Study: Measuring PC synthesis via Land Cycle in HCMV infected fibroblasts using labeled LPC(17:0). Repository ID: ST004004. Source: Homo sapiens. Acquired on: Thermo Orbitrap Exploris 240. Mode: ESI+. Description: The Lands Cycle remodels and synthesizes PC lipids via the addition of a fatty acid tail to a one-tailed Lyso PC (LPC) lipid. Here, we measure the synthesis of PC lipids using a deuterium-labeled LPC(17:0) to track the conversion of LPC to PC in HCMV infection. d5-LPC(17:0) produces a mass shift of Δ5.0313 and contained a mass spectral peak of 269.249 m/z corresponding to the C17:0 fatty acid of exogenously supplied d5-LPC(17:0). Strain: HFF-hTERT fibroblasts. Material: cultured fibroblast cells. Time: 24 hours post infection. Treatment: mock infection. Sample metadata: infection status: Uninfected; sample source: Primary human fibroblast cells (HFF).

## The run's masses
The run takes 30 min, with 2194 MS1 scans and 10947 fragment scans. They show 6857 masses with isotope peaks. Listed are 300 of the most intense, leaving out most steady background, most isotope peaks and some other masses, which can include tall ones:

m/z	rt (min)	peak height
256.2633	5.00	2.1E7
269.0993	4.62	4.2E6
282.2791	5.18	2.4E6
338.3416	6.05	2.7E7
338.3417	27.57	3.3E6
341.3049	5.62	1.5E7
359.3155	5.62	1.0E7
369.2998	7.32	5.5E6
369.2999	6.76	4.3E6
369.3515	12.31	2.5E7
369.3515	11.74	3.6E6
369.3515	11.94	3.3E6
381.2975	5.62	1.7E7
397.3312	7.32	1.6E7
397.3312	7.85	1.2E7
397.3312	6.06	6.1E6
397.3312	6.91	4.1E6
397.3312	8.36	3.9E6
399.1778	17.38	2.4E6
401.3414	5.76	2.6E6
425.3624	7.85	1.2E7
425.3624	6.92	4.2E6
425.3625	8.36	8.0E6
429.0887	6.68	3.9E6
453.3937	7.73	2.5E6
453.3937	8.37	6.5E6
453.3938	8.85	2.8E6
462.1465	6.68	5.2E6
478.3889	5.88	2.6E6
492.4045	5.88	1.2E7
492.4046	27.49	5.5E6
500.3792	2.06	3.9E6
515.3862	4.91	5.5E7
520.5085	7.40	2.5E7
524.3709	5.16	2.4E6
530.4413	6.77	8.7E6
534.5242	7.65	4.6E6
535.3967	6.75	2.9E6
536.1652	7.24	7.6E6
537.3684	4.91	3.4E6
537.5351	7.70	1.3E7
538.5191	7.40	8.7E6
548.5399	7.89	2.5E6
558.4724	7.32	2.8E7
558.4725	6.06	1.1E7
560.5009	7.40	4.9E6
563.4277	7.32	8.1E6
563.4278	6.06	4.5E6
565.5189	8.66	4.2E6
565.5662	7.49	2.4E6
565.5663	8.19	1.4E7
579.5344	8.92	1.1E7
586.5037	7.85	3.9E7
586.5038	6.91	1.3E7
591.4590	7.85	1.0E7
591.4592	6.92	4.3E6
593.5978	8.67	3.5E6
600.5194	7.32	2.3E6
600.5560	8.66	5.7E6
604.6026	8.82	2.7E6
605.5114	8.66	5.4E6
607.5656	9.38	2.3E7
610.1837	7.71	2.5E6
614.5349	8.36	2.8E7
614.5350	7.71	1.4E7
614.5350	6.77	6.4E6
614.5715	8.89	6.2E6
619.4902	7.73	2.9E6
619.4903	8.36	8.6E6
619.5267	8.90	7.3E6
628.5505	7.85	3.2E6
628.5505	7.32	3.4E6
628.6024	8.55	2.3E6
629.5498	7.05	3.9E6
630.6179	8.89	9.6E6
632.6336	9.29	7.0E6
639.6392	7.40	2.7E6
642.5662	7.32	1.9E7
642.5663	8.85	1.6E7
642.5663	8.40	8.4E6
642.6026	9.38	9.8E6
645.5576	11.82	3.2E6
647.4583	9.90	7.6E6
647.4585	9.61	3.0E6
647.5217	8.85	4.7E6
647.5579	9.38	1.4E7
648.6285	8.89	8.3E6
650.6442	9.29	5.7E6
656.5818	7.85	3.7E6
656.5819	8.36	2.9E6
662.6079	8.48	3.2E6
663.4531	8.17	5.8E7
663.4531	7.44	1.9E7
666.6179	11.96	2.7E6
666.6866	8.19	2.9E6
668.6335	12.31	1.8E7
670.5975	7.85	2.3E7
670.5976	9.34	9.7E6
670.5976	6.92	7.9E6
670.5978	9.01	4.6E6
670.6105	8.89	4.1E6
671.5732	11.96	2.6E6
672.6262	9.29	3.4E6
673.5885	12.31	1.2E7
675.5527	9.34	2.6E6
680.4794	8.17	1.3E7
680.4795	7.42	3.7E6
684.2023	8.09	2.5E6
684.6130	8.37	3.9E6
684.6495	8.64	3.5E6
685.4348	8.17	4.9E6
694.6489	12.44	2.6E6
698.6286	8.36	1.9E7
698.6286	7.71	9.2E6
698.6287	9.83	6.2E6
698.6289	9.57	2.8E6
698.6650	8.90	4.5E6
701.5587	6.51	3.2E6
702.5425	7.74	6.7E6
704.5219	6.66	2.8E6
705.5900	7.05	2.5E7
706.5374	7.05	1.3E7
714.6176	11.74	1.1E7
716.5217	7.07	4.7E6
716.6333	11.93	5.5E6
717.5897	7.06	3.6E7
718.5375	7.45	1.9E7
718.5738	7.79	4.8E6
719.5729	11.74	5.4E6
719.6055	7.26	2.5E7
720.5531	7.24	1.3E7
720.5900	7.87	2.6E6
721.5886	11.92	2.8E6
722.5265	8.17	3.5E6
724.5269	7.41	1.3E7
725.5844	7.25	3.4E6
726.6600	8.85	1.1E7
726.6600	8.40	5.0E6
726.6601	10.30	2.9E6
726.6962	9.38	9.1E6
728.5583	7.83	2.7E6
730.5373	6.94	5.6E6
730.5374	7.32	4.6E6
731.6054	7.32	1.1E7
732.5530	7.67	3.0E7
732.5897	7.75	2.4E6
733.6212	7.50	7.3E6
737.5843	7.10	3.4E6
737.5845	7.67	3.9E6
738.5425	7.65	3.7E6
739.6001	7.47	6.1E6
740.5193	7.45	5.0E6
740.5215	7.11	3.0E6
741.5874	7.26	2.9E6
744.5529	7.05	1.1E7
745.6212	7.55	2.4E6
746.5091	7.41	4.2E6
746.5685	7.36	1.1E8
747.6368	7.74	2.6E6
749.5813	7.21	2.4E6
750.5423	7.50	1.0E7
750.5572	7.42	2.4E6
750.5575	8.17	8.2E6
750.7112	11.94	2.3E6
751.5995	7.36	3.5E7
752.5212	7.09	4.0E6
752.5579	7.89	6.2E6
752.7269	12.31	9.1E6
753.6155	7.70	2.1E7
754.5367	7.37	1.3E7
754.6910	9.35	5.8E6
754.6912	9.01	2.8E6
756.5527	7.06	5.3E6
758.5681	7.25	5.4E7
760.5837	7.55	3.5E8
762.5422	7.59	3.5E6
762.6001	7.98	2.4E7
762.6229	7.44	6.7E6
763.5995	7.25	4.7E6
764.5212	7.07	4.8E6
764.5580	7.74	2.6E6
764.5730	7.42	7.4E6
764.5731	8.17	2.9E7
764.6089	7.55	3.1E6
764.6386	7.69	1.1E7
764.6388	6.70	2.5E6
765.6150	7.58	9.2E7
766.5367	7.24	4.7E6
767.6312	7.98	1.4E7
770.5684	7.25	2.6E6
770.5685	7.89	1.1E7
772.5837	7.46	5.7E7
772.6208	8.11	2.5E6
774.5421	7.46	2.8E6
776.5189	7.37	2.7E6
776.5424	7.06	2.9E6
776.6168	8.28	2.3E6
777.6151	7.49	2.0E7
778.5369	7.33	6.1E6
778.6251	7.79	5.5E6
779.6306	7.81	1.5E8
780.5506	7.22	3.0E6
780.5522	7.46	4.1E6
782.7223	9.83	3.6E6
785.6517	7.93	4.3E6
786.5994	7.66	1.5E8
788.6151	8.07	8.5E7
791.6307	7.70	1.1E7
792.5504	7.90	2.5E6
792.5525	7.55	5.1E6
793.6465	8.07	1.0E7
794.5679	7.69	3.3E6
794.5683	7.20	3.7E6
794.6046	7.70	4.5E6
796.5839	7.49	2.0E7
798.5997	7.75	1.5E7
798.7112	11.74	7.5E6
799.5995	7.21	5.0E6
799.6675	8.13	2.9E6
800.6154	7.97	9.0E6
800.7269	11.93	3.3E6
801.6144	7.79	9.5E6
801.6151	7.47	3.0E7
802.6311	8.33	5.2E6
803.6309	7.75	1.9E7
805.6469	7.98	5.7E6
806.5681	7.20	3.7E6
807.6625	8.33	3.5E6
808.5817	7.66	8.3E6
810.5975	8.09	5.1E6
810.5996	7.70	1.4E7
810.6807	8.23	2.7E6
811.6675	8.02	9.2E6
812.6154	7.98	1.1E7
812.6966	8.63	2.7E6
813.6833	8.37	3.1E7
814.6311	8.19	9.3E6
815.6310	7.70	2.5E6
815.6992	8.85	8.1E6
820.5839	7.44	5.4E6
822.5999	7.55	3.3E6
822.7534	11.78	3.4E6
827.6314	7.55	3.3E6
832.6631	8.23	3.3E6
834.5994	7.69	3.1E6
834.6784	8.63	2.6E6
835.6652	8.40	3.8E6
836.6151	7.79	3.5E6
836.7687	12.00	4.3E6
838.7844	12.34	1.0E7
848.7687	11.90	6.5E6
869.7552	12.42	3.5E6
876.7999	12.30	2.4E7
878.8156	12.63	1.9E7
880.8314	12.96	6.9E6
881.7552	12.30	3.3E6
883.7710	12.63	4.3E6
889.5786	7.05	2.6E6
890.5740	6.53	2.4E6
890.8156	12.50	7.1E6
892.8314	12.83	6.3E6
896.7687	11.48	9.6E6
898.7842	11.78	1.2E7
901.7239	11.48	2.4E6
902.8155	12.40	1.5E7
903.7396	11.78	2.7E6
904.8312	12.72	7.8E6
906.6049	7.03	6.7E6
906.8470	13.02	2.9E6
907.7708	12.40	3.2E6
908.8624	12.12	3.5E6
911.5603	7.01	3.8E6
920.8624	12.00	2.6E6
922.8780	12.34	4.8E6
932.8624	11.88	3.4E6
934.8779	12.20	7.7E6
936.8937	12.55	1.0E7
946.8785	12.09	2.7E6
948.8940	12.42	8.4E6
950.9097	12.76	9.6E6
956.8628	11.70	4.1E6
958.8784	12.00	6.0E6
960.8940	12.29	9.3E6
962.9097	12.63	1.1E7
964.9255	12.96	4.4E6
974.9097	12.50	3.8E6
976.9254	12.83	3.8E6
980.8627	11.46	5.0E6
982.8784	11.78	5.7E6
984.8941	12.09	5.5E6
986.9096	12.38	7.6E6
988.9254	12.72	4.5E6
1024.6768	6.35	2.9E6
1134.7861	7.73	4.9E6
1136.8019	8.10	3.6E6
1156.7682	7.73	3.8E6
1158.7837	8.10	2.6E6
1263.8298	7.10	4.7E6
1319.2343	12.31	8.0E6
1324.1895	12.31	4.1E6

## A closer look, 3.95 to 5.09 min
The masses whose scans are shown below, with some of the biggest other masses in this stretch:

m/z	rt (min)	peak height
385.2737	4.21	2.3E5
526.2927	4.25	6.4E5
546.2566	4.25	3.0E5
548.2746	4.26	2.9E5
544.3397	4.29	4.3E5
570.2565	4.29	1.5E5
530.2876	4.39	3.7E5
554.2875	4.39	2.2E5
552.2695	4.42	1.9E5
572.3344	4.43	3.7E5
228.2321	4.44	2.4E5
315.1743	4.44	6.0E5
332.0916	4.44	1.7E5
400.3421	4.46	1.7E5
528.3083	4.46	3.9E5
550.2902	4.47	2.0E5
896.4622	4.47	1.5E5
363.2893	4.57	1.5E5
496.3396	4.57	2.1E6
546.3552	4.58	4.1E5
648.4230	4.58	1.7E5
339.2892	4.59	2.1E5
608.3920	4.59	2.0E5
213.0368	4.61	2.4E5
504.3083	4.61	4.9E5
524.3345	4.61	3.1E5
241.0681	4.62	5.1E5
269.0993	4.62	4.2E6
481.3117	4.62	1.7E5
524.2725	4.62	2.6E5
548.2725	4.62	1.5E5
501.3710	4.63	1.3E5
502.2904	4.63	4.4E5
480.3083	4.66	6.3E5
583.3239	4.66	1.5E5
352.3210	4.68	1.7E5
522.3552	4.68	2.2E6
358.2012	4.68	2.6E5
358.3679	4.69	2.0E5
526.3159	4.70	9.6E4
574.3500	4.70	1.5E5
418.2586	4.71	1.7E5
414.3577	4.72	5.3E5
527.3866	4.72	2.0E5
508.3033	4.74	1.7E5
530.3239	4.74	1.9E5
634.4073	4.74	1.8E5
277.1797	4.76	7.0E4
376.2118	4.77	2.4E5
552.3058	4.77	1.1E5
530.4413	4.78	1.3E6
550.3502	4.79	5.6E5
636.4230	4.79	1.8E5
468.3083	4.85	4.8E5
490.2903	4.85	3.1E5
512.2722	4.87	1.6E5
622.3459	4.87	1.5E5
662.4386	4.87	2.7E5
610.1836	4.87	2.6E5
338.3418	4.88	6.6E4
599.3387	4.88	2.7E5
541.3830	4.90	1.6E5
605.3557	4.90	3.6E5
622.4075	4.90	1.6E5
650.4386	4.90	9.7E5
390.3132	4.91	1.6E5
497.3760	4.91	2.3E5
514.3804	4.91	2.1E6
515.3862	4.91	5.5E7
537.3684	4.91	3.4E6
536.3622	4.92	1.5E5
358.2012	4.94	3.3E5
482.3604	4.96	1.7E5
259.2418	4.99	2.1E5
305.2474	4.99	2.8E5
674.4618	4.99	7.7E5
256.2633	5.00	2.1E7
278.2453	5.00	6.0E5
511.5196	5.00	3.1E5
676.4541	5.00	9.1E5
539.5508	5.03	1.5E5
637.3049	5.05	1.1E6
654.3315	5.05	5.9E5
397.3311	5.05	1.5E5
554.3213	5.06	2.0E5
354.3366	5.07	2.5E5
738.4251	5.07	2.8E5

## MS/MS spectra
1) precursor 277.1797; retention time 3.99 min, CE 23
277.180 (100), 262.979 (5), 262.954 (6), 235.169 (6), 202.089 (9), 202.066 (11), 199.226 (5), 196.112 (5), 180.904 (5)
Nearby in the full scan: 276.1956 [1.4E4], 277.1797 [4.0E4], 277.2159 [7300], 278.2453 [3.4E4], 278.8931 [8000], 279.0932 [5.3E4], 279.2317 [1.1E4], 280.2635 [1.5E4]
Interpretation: Best ion formula, uncertain: C17H25O3+. A better scan would help confirm this.

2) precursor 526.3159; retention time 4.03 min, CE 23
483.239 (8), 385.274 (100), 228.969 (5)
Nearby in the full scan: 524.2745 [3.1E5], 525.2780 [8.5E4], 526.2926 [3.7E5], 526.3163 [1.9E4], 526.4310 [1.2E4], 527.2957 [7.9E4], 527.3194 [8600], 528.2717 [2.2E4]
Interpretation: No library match. Tentative formulas, best first: C31H44NO6+ 0.30. The spectrum may be mixed.

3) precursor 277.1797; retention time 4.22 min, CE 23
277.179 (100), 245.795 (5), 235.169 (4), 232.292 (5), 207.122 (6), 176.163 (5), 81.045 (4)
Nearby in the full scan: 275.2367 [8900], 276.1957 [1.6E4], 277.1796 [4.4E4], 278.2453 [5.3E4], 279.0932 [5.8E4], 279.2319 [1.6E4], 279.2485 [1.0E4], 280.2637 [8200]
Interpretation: Best ion formula, uncertain: C17H25O3+. A better scan would help confirm this.

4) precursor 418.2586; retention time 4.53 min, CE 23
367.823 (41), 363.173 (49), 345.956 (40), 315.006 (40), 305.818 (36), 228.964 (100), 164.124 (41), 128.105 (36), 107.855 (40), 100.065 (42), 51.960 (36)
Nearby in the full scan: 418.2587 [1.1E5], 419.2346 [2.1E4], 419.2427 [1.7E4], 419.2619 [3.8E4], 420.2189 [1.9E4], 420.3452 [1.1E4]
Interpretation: Best ion formula, uncertain: C24H36NO5+. A better scan would help confirm this. Some main peaks are unassigned, so the spectrum may be mixed.

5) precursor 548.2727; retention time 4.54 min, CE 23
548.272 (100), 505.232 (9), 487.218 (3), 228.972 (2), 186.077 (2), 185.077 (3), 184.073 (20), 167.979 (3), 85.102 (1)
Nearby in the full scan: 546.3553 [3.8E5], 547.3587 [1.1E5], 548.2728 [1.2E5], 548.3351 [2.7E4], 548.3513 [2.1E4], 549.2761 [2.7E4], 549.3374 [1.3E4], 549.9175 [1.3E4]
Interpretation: Ion formula C27H44NNaO7P+; adduct and structure open. A better scan would help confirm this. (p = 0.95).
Fragment ions: 505.232 C25H39NaO7P+ loss of C2H5N; 548.272 C27H44NNaO7P+ precursor

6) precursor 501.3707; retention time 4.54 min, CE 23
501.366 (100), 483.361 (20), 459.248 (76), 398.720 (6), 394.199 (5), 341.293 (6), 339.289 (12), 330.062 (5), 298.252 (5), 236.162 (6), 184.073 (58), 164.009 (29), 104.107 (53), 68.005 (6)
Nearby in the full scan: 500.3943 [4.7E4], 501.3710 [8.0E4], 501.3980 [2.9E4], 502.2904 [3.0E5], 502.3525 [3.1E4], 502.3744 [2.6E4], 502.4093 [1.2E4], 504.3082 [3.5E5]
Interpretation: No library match. No formula scored well. Precursor loses H2O to 483.361.

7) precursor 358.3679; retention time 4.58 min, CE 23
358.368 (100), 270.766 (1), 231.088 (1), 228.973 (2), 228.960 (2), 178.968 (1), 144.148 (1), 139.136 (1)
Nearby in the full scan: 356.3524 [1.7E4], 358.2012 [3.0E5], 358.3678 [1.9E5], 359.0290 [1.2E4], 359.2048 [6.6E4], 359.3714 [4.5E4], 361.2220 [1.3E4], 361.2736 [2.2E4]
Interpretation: Best ion formula, uncertain: C22H48NO2+. The spectrum may be mixed.

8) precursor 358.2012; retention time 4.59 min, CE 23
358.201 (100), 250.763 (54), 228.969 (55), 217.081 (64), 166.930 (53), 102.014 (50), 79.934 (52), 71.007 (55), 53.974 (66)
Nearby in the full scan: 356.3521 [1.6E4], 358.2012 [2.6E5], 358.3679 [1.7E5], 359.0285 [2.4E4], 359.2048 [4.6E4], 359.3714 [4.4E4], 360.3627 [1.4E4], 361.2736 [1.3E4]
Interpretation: Best ion formula, uncertain: C21H28NO4+. A better scan would help confirm this.

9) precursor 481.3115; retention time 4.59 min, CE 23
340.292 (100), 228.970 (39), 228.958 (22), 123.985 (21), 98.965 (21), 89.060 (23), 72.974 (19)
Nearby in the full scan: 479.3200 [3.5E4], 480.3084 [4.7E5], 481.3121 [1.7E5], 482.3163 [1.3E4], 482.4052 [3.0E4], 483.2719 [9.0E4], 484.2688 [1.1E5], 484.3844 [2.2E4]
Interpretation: Ion formula C23H47NO7P+; adduct and structure open. The selected precursor is its M+1 isotope peak.

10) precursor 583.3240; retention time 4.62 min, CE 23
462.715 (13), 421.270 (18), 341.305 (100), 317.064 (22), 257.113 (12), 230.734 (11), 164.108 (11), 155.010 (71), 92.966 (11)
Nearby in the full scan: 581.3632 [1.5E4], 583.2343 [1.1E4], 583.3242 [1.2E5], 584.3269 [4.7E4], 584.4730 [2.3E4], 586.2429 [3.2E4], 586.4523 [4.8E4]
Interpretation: Likely the lipid LPI 18:0 (C27H53O12P, [M+H-H2O]+). (p = 0.80).
Fragment ions: 155.010 C3H8O5P+; 317.064 C9H18O10P+; 341.305 C21H41O3+; 421.270 C21H42O6P+

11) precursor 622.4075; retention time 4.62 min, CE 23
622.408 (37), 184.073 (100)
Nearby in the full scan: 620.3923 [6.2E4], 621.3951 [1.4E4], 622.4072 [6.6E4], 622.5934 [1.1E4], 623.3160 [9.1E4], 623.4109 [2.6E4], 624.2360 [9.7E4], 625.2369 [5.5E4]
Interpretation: Likely the lipid PC 23:1;O (C31H60NO9P, [M+H]+). (p = 0.82).
Fragment ions: 184.073 C5H15NO4P+; 622.408 C31H61NO9P+ precursor

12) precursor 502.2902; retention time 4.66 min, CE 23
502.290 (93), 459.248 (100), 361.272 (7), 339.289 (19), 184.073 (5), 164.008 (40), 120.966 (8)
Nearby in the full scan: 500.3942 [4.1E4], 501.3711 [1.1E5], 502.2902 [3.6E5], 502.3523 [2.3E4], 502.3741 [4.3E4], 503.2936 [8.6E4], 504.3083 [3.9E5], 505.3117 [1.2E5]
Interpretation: C23H46NO7P, [M+Na]+: LPE 18:1 or an isomer (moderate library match).
Fragment ions: 164.008 C2H8NNaO4P+; 339.289 C21H39O3+; 361.272 C21H38NaO3+; 459.248 C21H41NaO7P+ loss of C2H5N; 502.290 C23H46NNaO7P+ precursor

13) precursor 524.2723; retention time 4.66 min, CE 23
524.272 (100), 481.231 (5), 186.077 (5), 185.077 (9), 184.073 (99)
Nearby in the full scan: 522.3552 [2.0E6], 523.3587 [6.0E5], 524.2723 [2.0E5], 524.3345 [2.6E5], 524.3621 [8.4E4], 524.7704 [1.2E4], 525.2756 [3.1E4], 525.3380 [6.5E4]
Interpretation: Comes out with scan 12, and together they fit one molecule, C23H46NO7P, as [M+Na]+ there and [M+2Na-H]+ here. Going by this scan only: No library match. Tentative formulas, best first: C27H39N3NaO6+ 0.10. The spectrum may be mixed.

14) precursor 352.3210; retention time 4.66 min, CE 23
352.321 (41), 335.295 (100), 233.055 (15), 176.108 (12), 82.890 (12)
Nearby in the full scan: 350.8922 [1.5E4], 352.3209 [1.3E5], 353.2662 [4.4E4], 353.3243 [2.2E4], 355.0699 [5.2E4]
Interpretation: Best ion formula, uncertain: C22H42NO2+. (p = 0.89).
Fragment ions: 335.295 C22H39O2+ loss of NH3; 352.321 C22H42NO2+ precursor

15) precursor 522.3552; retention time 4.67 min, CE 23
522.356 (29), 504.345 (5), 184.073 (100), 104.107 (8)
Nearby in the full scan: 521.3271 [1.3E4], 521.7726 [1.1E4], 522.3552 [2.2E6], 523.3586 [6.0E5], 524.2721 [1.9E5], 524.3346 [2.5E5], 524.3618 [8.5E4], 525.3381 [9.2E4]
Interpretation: Ion formula C26H53NO7P+; adduct and structure open. (p = 1.00). Class: Glycerophospholipids.
Fragment ions: 104.107 C5H14NO+; 184.073 C5H15NO4P+; 504.345 C26H51NO6P+ loss of H2O; 522.356 C26H53NO7P+ precursor

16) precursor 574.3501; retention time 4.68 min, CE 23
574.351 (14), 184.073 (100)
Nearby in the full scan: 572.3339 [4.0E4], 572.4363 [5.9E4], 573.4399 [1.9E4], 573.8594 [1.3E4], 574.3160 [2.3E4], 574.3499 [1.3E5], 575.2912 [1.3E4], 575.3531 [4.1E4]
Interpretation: Best ion formula, uncertain: C29H53NO8P+.
Fragment ions: 184.073 C5H15NO4P+; 574.351 C29H53NO8P+ precursor

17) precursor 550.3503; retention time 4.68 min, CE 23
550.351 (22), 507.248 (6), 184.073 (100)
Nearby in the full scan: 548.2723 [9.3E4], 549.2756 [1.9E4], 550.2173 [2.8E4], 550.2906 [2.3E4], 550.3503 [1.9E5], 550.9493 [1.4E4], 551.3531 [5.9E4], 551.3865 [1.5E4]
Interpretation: Ion formula C27H53NO8P+; adduct and structure open. (p = 0.95). Class: Glycerophospholipids.
Fragment ions: 184.073 C5H15NO4P+; 550.351 C27H53NO8P+ precursor
Chance of each structure: CCCCCCCCC=CCCCCCCCC(=O)OCC(COP(=O)(O)OCC[N+](C)(C)C)OC=O as [M+H]+ 0.10; CCCCCCCCC=CCCCCCCCC(=O)OC(COC=O)COP(=O)(O)OCC[N+](C)(C)C as [M]+ 0.07; not listed 0.83

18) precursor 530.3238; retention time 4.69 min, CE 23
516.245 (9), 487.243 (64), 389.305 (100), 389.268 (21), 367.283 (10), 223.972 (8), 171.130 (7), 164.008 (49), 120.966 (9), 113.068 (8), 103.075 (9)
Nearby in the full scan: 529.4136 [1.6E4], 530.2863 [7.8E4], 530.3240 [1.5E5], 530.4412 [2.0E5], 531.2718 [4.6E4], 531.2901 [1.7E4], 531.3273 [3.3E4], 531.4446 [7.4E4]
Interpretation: Ion formula C27H49NO7P+; adduct and structure open. (p = 0.98). Class: Glycerophospholipids.
Fragment ions: 103.075 C5H11O2+; 367.283 C22H39O4+; 389.268 C24H37O4+; 389.305 C25H41O3+

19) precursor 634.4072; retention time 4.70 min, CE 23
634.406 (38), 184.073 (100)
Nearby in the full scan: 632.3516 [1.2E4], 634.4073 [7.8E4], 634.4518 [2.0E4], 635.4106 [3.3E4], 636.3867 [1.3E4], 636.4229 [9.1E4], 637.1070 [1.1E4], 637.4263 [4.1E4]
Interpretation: C32H61NO9P+; most likely C32H62NO10P as [M+H-H2O]+. No structure assigned. (p = 0.80). Class: Glycerophospholipids.
Fragment ions: 184.073 C5H15NO4P+; 634.406 C32H61NO9P+ precursor

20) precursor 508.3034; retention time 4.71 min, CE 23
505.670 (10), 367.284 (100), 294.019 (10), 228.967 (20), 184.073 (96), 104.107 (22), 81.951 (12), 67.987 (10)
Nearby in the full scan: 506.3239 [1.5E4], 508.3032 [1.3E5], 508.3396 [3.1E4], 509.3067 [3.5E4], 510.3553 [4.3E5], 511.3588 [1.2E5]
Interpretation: Ion formula C24H47NO8P+; adduct and structure open. (p = 0.97). Class: Glycerophospholipids.
Fragment ions: 104.107 C5H14NO+; 184.073 C5H15NO4P+; 367.284 C22H39O4+

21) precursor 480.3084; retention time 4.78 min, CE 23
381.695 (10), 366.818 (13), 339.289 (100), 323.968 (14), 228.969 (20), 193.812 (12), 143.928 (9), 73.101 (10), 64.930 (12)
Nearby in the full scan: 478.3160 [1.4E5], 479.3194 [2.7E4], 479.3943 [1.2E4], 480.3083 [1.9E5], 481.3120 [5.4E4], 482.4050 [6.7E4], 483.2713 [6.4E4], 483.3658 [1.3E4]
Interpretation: Elutes with scan 12, and together they fit one molecule, C23H46NO7P, as [M+Na]+ there and [M+H]+ here. Lipid: LPE 18:1 (C23H46NO7P, [M+H]+).
Fragment ions: 73.101 C5H13+; 339.289 C21H39O3+

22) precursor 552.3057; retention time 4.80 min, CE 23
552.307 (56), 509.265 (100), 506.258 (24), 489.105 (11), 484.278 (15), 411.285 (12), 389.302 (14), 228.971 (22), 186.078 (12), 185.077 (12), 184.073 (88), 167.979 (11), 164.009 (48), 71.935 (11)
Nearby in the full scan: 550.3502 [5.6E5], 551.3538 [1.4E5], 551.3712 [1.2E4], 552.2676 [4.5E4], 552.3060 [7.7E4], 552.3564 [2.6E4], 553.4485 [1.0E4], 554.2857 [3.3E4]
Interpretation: Ion formula C27H48NNaO7P+; adduct and structure open. (p = 0.97). Class: Glycerophospholipids.
Fragment ions: 164.009 C2H8NNaO4P+; 389.302 C23H42NaO3+; 509.265 C25H43NaO7P+ loss of C2H5N; 552.307 C27H48NNaO7P+ precursor

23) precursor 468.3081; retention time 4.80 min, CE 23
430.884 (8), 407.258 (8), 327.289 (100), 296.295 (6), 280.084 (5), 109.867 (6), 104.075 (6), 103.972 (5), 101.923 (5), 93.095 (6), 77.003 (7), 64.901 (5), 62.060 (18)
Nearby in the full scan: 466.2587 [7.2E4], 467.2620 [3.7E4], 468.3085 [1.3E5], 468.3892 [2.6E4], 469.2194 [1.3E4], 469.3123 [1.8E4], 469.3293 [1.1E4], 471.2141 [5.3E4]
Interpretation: LPE 17:0, C22H46NO7P, [M+H]+; lysophosphatidylethanolamine by its class-specific fragments.
Fragment ions: 62.060 C2H8NO+; 296.295 C19H38NO+; 327.289 C20H39O3+

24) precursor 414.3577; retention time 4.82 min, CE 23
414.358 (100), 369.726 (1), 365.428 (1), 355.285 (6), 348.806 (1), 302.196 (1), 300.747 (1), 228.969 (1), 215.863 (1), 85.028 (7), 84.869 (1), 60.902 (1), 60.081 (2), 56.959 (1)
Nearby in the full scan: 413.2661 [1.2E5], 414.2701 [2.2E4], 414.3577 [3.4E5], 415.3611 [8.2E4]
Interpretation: Lipid: CAR 17:0 (C24H47NO4, [M+H]+).
Fragment ions: 60.081 C3H10N+; 85.028 C4H5O2+; 355.285 C21H39O4+ loss of C3H9N; 414.358 C24H48NO4+ precursor

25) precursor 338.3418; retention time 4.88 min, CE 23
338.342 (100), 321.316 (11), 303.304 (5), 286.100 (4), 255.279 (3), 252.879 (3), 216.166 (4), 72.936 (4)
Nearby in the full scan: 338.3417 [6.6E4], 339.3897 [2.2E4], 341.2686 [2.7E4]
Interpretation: Ion formula C22H44NO+; adduct and structure open.

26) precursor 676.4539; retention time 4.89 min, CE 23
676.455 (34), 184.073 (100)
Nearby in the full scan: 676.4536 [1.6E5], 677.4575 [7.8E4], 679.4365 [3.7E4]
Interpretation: Best ion formula, uncertain: C35H67NO9P+. (p = 0.82). Class: Glycerophospholipids.
Fragment ions: 184.073 C5H15NO4P+; 676.455 C35H67NO9P+ precursor

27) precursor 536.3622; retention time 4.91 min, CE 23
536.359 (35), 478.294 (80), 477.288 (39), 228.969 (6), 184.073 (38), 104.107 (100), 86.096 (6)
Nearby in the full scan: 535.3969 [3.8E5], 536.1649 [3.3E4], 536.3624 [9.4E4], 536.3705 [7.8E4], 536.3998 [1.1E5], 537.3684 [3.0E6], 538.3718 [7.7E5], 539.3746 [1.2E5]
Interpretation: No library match. No formula scored well. The spectrum may be mixed.

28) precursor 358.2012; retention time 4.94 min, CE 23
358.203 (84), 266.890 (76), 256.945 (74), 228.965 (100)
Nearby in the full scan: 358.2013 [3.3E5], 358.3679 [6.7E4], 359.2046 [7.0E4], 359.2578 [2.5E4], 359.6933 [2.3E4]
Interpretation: Best ion formula, uncertain: C21H28NO4+.

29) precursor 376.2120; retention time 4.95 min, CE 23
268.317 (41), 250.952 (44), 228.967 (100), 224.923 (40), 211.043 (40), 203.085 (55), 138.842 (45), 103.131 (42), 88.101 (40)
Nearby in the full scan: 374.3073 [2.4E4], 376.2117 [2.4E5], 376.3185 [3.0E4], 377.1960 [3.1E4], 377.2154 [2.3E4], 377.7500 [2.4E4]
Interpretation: Best ion formula, uncertain: C21H30NO5+. A better scan would help confirm this.

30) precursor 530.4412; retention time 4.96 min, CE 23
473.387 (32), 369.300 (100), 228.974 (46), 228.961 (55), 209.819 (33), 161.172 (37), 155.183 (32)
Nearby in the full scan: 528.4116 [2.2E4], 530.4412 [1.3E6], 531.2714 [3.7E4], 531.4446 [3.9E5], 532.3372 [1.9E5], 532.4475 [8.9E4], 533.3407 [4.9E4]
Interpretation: Best ion formula, uncertain: C30H60NO6+.

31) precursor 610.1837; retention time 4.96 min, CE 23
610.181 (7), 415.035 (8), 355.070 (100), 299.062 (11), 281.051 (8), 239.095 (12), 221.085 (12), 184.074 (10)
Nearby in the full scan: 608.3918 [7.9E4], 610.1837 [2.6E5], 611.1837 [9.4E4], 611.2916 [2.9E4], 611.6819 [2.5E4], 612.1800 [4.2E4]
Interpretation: Likely siloxane background ion. (p = 0.95)

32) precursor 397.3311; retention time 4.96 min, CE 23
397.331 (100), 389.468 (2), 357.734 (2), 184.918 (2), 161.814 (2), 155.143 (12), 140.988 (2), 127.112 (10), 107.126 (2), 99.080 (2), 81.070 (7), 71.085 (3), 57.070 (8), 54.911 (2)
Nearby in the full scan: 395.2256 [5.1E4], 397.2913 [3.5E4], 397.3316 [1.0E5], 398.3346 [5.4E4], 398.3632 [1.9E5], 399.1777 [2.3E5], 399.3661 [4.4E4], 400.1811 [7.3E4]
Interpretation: Ion formula C24H45O4+; adduct and structure open. (p = 0.99).
Fragment ions: 57.070 C4H9+; 71.085 C5H11+; 81.070 C6H9+; 99.080 C6H11O+; 127.112 C8H15O+; 155.143 C10H19O+; 397.331 C24H45O4+ precursor
Chance of each structure for C24H46O5 [M+H-H2O]+: [2-(hydroxymethyl)-2-(octanoyloxymethyl)butyl] decanoate, CCCCCCCCCC(=O)OCC(CC)(CO)COC(=O)CCCCCCC 0.18; not listed 0.82

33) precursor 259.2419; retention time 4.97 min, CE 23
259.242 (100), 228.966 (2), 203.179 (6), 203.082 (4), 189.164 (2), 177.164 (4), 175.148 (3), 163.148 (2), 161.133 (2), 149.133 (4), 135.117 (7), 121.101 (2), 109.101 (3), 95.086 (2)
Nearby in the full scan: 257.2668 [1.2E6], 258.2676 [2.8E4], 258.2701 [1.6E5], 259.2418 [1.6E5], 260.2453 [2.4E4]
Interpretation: Ion formula C19H31+; adduct and structure open. (p = 1.00).
Fragment ions: 95.086 C7H11+; 109.101 C8H13+; 121.101 C9H13+; 135.117 C10H15+; 149.133 C11H17+; 161.133 C12H17+ loss of C7H14; 163.148 C12H19+ loss of C7H12; 175.148 C13H19+ loss of C6H12; 177.164 C13H21+ loss of C6H10; 189.164 C14H21+ loss of C5H10; 203.179 C15H23+ loss of C4H8; 259.242 C19H31+ precursor

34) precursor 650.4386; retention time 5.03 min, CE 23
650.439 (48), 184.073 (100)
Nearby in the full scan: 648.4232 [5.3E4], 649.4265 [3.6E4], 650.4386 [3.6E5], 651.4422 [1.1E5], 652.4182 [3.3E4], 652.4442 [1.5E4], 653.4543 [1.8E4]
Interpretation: Ion formula C33H65NO9P+; adduct and structure open. (p = 1.00).
Fragment ions: 184.073 C5H15NO4P+; 650.439 C33H65NO9P+ precursor

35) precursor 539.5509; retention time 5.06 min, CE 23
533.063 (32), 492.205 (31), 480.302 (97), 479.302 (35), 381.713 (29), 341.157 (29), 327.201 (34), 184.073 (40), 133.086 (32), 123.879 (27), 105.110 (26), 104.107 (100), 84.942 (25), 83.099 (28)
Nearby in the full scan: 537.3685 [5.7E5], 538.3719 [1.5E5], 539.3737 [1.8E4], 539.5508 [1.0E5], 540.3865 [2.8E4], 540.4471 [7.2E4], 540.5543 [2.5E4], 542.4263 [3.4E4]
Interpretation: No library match. No formula scored well.

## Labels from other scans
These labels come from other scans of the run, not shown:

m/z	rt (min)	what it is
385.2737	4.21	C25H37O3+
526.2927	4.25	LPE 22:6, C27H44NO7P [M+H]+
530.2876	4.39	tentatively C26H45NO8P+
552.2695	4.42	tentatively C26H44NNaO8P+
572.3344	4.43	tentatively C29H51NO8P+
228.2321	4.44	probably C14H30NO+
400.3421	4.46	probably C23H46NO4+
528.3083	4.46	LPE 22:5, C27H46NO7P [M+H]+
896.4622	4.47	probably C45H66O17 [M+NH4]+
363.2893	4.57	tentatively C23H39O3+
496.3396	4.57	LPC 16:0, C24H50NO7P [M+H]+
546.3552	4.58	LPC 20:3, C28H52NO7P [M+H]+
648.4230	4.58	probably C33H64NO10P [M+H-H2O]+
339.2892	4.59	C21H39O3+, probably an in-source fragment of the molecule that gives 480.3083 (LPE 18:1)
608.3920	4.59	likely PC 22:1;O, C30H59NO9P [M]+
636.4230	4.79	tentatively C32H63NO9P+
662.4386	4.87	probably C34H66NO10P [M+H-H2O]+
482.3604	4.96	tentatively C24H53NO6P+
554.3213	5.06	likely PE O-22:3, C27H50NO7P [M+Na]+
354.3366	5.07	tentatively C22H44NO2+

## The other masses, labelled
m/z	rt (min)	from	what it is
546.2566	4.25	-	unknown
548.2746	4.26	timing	probably [M+Na]+ of the molecule that gives 526.2927 (LPE 22:6)
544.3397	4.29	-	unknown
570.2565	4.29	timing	probably [M+2Na-H]+ of the molecule that gives 526.2927 (LPE 22:6)
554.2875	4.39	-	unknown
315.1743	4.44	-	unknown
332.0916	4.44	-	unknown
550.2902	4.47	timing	probably [M+Na]+ of the molecule that gives 528.3083 (LPE 22:5)
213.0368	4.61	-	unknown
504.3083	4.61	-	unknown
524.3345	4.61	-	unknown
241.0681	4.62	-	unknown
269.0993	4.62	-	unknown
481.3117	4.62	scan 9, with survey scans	probably an isotope peak of 480.3083
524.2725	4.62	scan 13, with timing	probably [M+2Na-H]+ of the molecule that gives 480.3083 (LPE 18:1)
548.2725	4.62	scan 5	probably C27H44NNaO7P+
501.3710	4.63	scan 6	unknown
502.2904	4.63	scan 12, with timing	probably [M+Na]+ of the molecule that gives 480.3083 (LPE 18:1)
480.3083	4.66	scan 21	LPE 18:1, C23H46NO7P [M+H]+
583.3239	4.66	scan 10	likely LPI 18:0, C27H53O12P [M+H-H2O]+
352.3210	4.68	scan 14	tentatively C22H42NO2+
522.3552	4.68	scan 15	C26H53NO7P+
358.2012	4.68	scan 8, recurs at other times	tentatively C21H28NO4+ (perhaps background, or a peak's tail)
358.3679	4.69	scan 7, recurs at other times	tentatively C22H48NO2+ (the spectrum may be mixed) (perhaps background, or a peak's tail)
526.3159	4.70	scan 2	unknown
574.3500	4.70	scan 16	tentatively C29H53NO8P+
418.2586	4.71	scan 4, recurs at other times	tentatively C24H36NO5+ (the spectrum may be mixed) (perhaps background, or a peak's tail)
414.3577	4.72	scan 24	CAR 17:0, C24H47NO4 [M+H]+
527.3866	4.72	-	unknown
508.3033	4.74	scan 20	C24H47NO8P+
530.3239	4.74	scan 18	C27H49NO7P+
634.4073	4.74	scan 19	probably C32H62NO10P [M+H-H2O]+
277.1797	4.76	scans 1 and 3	tentatively C17H25O3+
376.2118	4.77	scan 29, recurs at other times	tentatively C21H30NO5+ (perhaps background, or a peak's tail)
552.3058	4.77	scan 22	C27H48NNaO7P+
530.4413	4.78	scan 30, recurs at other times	tentatively C30H60NO6+ (perhaps background, or a peak's tail)
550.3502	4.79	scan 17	C27H53NO8P+
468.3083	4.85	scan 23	LPE 17:0, C22H46NO7P [M+H]+
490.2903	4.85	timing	probably [M+Na]+ of the molecule that gives 468.3083 (LPE 17:0)
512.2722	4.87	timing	probably [M+2Na-H]+ of the molecule that gives 468.3083 (LPE 17:0)
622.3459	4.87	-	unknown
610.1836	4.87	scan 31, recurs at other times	probably a siloxane background ion (perhaps background, or a peak's tail)
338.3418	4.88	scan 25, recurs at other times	probably C22H44NO+ (perhaps background, or a peak's tail)
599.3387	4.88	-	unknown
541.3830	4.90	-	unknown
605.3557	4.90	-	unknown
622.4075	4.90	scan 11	likely PC 23:1;O, C31H60NO9P [M+H]+
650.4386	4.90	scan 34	C33H65NO9P+
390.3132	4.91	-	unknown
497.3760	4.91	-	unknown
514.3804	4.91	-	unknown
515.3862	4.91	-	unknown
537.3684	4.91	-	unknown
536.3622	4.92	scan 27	unknown
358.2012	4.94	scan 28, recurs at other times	tentatively C21H28NO4+ (perhaps background, or a peak's tail)
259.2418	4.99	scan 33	C19H31+
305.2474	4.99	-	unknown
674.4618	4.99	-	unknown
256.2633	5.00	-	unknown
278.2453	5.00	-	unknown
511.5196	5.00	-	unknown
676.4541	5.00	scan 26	tentatively C35H67NO9P+
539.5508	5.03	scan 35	unknown
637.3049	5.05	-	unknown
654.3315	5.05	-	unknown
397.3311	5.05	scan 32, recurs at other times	C24H45O4+ (perhaps background, or a peak's tail)
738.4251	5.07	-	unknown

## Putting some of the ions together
- At 4.25 min, 3 masses probably come from one molecule, LPE 22:6 (C27H44NO7P): 526.2927 [M+H]+, 548.2746 [M+Na]+ and 570.2565 [M+2Na-H]+.
- At 4.46 min, 2 masses probably come from one molecule, LPE 22:5 (C27H46NO7P): 528.3083 [M+H]+ and 550.2902 [M+Na]+.
- At 4.66 min, 4 masses probably come from one molecule, LPE 18:1 (C23H46NO7P): 480.3083 [M+H]+, 502.2904 [M+Na]+, 524.2725 [M+2Na-H]+ and 339.2892 fragment.
- At 4.85 min, 3 masses probably come from one molecule, LPE 17:0 (C22H46NO7P): 468.3083 [M+H]+, 490.2903 [M+Na]+ and 512.2722 [M+2Na-H]+.